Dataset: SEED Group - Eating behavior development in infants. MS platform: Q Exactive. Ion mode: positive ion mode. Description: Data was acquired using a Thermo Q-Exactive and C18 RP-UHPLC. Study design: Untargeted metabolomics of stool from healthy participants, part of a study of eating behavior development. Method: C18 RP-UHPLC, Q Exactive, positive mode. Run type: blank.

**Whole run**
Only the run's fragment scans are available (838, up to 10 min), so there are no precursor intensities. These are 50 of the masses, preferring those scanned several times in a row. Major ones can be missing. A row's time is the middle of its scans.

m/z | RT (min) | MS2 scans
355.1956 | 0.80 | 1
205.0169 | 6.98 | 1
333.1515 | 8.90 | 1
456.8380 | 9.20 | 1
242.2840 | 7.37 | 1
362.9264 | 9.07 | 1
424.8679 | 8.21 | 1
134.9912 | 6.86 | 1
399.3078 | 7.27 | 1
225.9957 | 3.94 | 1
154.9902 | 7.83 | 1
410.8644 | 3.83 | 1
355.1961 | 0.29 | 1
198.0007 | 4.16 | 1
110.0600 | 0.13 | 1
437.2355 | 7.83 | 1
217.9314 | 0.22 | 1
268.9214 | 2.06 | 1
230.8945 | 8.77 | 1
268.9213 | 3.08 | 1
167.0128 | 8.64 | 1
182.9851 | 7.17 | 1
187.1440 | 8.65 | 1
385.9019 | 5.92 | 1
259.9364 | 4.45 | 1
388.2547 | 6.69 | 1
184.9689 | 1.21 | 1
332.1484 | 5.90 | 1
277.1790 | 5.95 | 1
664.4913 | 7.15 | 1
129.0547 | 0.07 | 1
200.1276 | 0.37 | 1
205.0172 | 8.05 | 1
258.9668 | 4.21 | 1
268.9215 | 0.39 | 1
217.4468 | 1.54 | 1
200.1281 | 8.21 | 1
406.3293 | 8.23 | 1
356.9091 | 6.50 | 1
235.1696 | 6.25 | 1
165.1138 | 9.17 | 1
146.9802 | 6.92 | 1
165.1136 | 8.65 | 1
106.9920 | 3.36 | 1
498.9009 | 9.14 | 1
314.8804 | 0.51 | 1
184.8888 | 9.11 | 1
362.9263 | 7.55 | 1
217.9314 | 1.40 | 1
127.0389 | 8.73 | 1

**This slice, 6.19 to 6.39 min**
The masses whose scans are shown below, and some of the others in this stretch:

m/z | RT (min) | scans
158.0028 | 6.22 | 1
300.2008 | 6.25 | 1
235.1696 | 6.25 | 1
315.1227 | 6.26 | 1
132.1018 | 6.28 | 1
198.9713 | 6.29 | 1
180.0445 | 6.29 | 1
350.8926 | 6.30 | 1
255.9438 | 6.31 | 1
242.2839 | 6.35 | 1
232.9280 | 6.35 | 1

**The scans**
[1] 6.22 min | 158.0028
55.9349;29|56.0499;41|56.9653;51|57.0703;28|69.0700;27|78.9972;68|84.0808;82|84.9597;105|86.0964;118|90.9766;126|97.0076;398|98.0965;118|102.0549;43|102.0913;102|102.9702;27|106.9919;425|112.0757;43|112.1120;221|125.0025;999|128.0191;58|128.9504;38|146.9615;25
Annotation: No formula scored well. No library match.

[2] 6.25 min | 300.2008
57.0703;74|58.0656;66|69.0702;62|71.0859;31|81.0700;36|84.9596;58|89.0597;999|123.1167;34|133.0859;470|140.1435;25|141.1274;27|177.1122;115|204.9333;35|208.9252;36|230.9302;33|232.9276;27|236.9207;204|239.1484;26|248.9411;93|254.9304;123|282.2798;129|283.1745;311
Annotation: [M+NH4]+ of C12H26O7, probably Hexaethylene glycol, OCCOCCOCCOCCOCCOCCO.
Peak formulas, by exact mass: 57.0703 C4H9+; 69.0702 C5H9+; 89.0597 C4H9O2+ (*CCOCCO); 133.0859 C6H13O3+ (*CCOCCOCCO); 283.1745 C12H27O7+ loss of NH3
Candidates for C12H26O7 [M+NH4]+, with the chance of each: Hexaethylene glycol, OCCOCCOCCOCCOCCOCCO, p=0.79; other, p=0.21

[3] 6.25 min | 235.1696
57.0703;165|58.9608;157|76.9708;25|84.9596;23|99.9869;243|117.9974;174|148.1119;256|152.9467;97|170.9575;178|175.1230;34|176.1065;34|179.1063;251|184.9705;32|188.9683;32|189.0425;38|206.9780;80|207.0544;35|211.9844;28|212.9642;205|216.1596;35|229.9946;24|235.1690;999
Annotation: Ion C15H23O2+, likely [M+H]+ of C15H22O2; structure open.

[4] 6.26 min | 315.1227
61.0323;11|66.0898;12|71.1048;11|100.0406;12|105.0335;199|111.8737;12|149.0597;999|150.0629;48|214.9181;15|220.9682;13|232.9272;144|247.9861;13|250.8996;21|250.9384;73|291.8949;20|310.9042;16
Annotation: Tentative composition C18H19O5+. Another ion of the same compound would help confirm this.
Peak formulas, by exact mass: 105.0335 C7H5O+; 149.0597 C9H9O2+

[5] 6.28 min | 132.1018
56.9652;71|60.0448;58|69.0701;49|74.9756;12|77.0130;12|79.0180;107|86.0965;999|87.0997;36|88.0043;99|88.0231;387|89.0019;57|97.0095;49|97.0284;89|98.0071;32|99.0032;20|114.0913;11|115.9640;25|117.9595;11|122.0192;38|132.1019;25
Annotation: [M+H]+ of C6H13NO2; a weak lead is Leucine, CC(C)CC(N)C(=O)O or something close to it. Likely class: Carboxylic acids and derivatives.
Peak formulas, by exact mass: 60.0448 C2H6NO+ loss of C4H8O; 69.0701 C5H9+ loss of CH5NO2; 86.0965 C5H12N+ loss of CH2O2; 132.1019 C6H14NO2+ (precursor)

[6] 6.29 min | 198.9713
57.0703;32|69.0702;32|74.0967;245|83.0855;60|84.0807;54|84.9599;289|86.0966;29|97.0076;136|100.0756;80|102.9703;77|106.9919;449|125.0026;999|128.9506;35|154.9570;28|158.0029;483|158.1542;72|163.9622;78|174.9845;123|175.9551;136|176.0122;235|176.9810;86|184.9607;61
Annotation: Likely inorganic or metal-containing ion. This scan alone may not settle the call.

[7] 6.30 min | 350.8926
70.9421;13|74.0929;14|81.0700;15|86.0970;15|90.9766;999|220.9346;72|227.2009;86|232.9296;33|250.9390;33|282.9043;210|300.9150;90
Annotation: Likely inorganic or metal-containing ion.

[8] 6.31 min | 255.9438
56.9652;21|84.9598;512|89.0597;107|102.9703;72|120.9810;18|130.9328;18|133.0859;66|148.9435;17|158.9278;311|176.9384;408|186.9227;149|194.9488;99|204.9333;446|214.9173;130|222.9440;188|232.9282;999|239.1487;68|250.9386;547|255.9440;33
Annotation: Likely inorganic or metal-containing ion.

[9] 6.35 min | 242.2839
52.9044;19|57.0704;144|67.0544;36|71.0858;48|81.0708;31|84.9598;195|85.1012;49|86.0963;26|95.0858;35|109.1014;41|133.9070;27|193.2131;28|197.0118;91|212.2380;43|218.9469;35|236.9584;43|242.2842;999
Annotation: Composition C16H36N+; not identified further.

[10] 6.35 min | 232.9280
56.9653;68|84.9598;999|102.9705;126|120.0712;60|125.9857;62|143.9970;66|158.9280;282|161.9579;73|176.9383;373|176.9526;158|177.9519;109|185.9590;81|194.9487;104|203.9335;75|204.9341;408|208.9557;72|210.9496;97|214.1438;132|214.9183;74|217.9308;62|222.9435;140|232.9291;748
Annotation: Likely inorganic or metal-containing ion.

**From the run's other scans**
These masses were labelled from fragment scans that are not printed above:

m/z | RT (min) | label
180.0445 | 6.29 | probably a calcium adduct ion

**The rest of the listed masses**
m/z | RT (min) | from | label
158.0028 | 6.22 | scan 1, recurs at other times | not assigned (perhaps background, or a peak's tail)
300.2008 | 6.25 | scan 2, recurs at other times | likely Hexaethylene glycol, C12H26O7 [M+NH4]+, usually a lab contaminant (perhaps background, or a peak's tail)
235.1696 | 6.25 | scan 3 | probably C15H22O2 [M+H]+
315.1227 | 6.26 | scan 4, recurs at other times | tentatively C18H19O5+ (perhaps background, or a peak's tail)
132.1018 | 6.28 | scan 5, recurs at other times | tentatively Leucine or an isomer, C6H13NO2 [M+H]+ (perhaps background, or a peak's tail)
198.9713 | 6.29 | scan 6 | probably an inorganic or metal-containing ion
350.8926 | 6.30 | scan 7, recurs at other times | probably an inorganic or metal-containing ion (perhaps background, or a peak's tail)
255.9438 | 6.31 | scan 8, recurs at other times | probably an inorganic or metal-containing ion (perhaps background, or a peak's tail)
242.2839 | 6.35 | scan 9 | probably C16H36N+
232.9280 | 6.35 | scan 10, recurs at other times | probably an inorganic or metal-containing ion (perhaps background, or a peak's tail)